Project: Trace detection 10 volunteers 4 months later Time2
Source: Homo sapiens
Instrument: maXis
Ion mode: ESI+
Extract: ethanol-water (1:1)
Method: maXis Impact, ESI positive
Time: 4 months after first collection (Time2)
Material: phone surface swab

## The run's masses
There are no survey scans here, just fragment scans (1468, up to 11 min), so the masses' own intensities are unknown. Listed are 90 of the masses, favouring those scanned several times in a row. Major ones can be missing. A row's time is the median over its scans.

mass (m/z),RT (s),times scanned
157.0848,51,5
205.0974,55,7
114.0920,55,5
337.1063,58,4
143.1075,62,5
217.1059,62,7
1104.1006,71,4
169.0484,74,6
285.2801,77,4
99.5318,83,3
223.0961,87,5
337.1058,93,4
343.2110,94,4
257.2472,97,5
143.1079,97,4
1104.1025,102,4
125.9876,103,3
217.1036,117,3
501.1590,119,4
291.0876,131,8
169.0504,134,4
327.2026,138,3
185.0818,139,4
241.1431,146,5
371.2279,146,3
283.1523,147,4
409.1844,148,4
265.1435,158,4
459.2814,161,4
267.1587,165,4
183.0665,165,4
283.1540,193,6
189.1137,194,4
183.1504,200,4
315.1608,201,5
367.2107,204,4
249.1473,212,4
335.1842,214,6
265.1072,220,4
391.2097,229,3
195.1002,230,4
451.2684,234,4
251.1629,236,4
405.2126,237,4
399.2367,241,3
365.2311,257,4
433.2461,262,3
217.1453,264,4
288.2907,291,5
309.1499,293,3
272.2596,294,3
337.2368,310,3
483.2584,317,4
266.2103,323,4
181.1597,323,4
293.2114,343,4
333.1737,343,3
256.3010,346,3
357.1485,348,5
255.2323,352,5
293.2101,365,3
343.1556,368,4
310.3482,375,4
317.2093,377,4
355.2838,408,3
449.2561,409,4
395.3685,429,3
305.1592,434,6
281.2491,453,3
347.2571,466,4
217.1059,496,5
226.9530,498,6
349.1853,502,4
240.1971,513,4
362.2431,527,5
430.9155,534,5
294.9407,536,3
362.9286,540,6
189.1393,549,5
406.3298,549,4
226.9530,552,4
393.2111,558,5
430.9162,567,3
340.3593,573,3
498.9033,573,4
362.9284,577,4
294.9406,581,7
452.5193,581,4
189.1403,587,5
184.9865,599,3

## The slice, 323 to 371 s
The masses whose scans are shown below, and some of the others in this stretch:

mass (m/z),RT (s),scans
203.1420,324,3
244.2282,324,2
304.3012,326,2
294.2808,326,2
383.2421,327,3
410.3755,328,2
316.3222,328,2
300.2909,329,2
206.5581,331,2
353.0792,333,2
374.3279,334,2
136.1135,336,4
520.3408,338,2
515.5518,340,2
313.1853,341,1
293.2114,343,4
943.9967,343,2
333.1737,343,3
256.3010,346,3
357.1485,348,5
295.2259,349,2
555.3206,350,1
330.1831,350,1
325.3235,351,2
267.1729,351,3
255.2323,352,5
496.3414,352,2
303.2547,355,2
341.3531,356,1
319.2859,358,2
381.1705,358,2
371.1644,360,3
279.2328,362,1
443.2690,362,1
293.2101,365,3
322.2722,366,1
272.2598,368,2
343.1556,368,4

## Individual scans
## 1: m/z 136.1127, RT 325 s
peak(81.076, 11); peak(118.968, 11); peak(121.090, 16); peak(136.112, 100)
Ion formula probably C9H14N+. A better scan would help confirm this.

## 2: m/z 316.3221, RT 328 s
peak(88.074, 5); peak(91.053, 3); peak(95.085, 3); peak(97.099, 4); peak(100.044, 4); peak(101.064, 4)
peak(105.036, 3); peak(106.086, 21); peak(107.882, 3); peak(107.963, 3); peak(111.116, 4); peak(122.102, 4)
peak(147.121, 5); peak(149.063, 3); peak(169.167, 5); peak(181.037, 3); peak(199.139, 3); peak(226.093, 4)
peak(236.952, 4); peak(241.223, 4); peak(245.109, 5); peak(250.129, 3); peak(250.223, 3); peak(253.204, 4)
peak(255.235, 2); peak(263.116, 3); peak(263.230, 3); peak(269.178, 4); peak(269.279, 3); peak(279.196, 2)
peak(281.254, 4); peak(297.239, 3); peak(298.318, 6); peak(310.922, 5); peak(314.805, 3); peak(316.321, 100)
Ion formula probably C19H42NO2+. A better scan would help confirm this.

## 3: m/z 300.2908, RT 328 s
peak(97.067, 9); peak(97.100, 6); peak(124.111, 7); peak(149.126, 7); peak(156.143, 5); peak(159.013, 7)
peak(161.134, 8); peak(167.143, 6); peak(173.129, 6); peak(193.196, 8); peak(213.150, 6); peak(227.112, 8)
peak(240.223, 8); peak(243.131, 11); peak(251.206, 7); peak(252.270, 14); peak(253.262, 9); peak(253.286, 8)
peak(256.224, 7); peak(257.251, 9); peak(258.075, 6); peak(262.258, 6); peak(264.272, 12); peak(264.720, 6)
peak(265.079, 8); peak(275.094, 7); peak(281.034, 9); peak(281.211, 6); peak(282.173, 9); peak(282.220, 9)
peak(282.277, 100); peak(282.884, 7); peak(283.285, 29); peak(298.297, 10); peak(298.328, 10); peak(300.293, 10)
The ion is C18H38NO2+. (p = 0.99).
Peak formulas, by exact mass:
- 97.100 = C7H13+
- 124.111 = C8H14N+
- 161.134 = C12H17+
- 252.270 = C17H34N+
- 256.224 = C15H30NO2+
- 282.277 = C18H36NO+
- 300.293 = precursor

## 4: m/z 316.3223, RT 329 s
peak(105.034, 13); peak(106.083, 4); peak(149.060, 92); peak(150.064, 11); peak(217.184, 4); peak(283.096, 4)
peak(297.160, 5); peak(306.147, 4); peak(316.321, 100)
Ion formula probably C19H42NO2+. A better scan would help confirm this.

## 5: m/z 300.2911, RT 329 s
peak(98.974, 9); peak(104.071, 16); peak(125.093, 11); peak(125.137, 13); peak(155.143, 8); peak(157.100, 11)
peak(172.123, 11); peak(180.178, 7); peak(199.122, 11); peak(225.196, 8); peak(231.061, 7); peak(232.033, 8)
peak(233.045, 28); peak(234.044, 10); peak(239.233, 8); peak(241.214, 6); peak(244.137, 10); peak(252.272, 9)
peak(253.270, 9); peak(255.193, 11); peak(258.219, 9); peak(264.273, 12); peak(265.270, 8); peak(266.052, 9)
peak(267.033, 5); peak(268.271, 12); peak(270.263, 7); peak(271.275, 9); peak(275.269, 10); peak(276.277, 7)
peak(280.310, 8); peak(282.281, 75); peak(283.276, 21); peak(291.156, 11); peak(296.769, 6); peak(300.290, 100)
Ion formula probably C18H38NO2+.

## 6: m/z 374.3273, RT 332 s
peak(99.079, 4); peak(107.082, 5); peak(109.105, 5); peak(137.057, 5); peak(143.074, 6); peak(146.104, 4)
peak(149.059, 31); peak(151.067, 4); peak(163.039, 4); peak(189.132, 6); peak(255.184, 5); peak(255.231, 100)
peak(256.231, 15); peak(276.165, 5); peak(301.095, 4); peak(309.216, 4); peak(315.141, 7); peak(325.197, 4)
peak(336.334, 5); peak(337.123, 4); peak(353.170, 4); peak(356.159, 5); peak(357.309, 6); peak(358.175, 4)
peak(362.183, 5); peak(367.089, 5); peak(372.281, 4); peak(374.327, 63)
[M]+ of C21H44NO4; a weak lead is bis(2-hydroxyethyl)-methyl-(2-tetradecanoyloxyethyl)azanium, CCCCCCCCCCCCCC(=O)OCC[N+](C)(CCO)CCO or something close to it. A better scan would help confirm this. (p = 0.56).
Peak formulas, by exact mass:
- 99.079 = C6H11O+
- 255.231 = C16H31O2+
- 374.327 = precursor

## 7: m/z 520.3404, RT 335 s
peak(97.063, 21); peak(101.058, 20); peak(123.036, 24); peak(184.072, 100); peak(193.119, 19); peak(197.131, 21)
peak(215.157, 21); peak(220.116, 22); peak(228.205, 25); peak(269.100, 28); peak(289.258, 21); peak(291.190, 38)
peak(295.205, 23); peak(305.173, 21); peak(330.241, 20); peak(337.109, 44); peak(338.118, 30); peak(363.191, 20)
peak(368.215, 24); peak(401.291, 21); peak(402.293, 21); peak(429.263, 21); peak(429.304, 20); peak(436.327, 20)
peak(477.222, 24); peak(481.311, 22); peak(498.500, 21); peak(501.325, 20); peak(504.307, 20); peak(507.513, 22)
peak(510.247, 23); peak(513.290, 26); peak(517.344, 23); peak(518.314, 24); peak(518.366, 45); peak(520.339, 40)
Ion formula probably C26H51NO7P+.

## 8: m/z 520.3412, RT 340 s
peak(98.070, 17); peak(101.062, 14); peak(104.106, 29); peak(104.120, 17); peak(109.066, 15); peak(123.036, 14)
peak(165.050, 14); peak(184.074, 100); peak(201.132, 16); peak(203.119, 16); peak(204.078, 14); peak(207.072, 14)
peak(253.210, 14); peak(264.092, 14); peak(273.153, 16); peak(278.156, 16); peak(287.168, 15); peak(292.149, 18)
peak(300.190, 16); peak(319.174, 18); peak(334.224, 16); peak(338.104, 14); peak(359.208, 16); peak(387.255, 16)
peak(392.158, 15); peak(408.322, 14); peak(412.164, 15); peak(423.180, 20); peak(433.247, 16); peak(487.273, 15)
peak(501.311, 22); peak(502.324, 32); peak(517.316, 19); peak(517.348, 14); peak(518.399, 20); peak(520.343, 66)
Ion formula probably C26H51NO7P+.

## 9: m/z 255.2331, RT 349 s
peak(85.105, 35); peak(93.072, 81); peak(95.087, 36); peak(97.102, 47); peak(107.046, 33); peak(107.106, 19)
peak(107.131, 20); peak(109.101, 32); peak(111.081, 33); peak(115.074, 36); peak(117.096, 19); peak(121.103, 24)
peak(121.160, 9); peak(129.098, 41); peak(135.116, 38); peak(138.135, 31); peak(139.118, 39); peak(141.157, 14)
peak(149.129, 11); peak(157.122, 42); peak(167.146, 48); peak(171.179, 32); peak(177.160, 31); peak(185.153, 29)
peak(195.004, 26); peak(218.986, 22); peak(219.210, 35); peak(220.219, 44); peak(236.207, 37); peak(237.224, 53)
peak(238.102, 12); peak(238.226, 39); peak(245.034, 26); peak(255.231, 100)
Ion formula probably C16H31O2+. Some main peaks are unassigned, so the spectrum may be mixed.

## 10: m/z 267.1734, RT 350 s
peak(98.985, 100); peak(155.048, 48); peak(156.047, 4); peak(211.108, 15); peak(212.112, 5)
C12H28O4P+; most likely C12H27O4P as [M+H]+. No structure assigned. A better scan would help confirm this. (p = 0.70).
Possible structures for C12H27O4P [M+H]+ (probability):
- 40% Tributyl phosphate, CCCCOP(=O)(OCCCC)OCCCC
- 4% Triisobutyl phosphate, CC(C)COP(=O)(OCC(C)C)OCC(C)C
- 56% other
Peak formulas, by exact mass:
- 98.985 = H4O4P+
- 155.048 = C4H12O4P+
- 211.108 = C8H20O4P+

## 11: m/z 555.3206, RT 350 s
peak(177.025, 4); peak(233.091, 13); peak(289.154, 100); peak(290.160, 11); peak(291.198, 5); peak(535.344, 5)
Comes out with scan 10, and together they fit one molecule, C12H27O4P, as [M+H]+ there and [2M+Na]+ here. So this ion is probably C24H54NaO8P2+.
Peak formulas, by exact mass:
- 233.091 = C8H19NaO4P+

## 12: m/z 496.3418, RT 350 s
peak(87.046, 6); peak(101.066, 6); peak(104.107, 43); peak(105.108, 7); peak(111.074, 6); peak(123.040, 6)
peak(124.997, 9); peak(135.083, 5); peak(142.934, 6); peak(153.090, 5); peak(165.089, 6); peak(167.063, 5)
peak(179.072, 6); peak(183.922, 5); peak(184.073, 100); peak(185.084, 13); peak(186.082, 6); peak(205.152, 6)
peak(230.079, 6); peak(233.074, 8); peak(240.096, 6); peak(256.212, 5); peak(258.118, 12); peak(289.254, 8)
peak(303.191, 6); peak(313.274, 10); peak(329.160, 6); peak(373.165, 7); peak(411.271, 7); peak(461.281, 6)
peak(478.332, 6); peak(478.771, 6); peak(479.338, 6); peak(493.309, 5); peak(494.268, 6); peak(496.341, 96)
The ion is C24H51NO7P+. (p = 0.99). Likely class: Glycerophospholipids.
Peak formulas, by exact mass:
- 87.046 = C4H7O2+
- 104.107 = C5H14NO+
- 153.090 = C9H13O2+
- 165.089 = C10H13O2+
- 179.072 = C10H11O3+
- 184.073 = C5H15NO4P+
- 313.274 = C19H37O3+
- 478.332 = C24H49NO6P+
- 496.341 = precursor

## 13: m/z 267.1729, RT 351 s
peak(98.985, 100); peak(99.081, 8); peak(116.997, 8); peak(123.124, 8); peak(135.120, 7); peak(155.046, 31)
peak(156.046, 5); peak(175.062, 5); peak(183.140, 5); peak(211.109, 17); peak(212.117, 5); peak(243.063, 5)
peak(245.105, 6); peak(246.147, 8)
Likely Tributyl phosphate, CCCCOP(=O)(OCCCC)OCCCC (C12H27O4P, [M+H]+). (p = 0.88). Likely class: Organic phosphoric acids and derivatives.
Possible structures for C12H27O4P [M+H]+ (probability):
- 88% Tributyl phosphate, CCCCOP(=O)(OCCCC)OCCCC
- 12% other
Peak formulas, by exact mass:
- 98.985 = H4O4P+
- 99.081 = C6H11O+
- 155.046 = C4H12O4P+
- 211.109 = C8H20O4P+ from *OP(=O)(OCCCC)OCCCC

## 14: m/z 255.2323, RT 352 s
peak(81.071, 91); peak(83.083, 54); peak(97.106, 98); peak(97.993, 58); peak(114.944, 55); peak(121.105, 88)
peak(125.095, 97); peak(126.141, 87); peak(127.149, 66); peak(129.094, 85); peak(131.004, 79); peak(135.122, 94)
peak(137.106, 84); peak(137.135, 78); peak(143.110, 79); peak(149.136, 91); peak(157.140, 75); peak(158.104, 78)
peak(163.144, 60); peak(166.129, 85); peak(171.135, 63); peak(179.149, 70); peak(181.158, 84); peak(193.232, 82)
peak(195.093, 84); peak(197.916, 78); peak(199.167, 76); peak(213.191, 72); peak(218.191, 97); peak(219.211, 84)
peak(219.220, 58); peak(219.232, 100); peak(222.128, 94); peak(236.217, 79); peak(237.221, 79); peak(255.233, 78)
Ion formula probably C16H31O2+. Some main peaks are unassigned, so the spectrum may be mixed.

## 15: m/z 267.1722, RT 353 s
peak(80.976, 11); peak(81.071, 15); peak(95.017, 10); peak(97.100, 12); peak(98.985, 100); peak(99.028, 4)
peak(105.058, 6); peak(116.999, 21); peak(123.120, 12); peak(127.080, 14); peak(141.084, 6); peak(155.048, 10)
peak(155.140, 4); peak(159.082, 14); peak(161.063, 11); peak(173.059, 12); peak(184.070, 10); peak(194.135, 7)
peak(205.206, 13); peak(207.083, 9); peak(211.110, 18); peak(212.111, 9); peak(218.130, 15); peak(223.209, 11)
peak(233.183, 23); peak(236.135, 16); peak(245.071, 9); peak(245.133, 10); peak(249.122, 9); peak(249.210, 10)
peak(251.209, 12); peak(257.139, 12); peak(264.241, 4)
[M+H]+ of C12H27O4P; a weak lead is Tributyl phosphate, CCCCOP(=O)(OCCCC)OCCCC or something close to it.

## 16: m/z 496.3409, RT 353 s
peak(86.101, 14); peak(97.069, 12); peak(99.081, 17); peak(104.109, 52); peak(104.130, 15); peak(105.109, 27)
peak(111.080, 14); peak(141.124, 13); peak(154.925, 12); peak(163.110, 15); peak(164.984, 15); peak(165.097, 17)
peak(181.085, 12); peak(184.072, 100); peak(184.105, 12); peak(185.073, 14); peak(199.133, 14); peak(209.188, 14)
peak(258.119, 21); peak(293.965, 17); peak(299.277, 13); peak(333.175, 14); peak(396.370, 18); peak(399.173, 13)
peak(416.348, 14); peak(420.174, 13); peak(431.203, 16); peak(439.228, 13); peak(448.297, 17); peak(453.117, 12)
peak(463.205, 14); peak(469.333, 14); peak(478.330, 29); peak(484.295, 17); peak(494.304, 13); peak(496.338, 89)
Ion formula probably C24H51NO7P+.

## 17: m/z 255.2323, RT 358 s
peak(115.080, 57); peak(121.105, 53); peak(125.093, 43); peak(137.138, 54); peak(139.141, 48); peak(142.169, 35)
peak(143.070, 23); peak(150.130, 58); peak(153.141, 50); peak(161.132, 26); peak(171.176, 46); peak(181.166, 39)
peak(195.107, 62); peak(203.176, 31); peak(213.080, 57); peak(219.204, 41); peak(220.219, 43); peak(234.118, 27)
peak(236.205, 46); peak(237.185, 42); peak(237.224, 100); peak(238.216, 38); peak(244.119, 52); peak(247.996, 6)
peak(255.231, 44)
Ion formula probably C16H31O2+. A better scan would help confirm this. Some main peaks are unassigned, so the spectrum may be mixed.

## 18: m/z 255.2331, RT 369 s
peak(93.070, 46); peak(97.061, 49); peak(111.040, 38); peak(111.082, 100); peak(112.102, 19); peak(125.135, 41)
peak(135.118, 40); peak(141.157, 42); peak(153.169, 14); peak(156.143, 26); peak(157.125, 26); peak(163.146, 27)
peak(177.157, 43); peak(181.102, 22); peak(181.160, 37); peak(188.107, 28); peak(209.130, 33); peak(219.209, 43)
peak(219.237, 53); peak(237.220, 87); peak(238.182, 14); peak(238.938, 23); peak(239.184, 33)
C16H31O2+; most likely C16H30O2 as [M+H]+. No structure assigned. Some main peaks are unassigned, so the spectrum may be mixed.

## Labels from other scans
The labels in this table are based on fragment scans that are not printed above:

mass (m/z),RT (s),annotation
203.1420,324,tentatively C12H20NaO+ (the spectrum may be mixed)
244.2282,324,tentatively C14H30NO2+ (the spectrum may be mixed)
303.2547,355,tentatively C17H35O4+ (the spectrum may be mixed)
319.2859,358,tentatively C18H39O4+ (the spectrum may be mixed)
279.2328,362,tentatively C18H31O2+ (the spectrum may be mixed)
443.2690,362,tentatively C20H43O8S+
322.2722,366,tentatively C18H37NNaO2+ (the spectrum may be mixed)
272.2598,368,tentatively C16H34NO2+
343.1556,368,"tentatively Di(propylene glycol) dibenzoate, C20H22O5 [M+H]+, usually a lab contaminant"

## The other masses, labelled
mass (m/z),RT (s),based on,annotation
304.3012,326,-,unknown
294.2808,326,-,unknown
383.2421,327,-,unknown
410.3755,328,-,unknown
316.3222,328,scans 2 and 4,tentatively C19H42NO2+
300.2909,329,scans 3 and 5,C18H38NO2+
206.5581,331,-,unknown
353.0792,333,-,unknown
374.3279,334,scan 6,"tentatively bis(2-hydroxyethyl)-methyl-(2-tetradecanoyloxyethyl)azanium or an isomer, C21H44NO4 [M]+, usually a lab contaminant"
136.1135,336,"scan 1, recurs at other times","tentatively C9H14N+ (perhaps background, or a peak's tail)"
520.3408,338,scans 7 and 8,tentatively C26H51NO7P+
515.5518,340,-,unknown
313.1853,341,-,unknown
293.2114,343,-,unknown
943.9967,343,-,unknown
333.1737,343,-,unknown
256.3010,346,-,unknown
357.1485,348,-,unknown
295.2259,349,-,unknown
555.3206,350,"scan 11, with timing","probably [2M+Na]+ of the molecule that gives 267.1729 (likely Tributyl phosphate), usually a lab contaminant"
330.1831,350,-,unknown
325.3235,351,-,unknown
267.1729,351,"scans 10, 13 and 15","likely Tributyl phosphate, C12H27O4P [M+H]+, usually a lab contaminant"
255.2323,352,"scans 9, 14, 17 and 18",probably C16H30O2 [M+H]+ (the spectrum may be mixed)
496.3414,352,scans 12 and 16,C24H51NO7P+
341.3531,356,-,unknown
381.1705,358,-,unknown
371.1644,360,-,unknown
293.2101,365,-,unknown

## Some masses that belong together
- At 351 s, 2 masses probably come from one molecule, likely Tributyl phosphate (C12H27O4P), usually a lab contaminant: 267.1729 [M+H]+ and 555.3206 [2M+Na]+.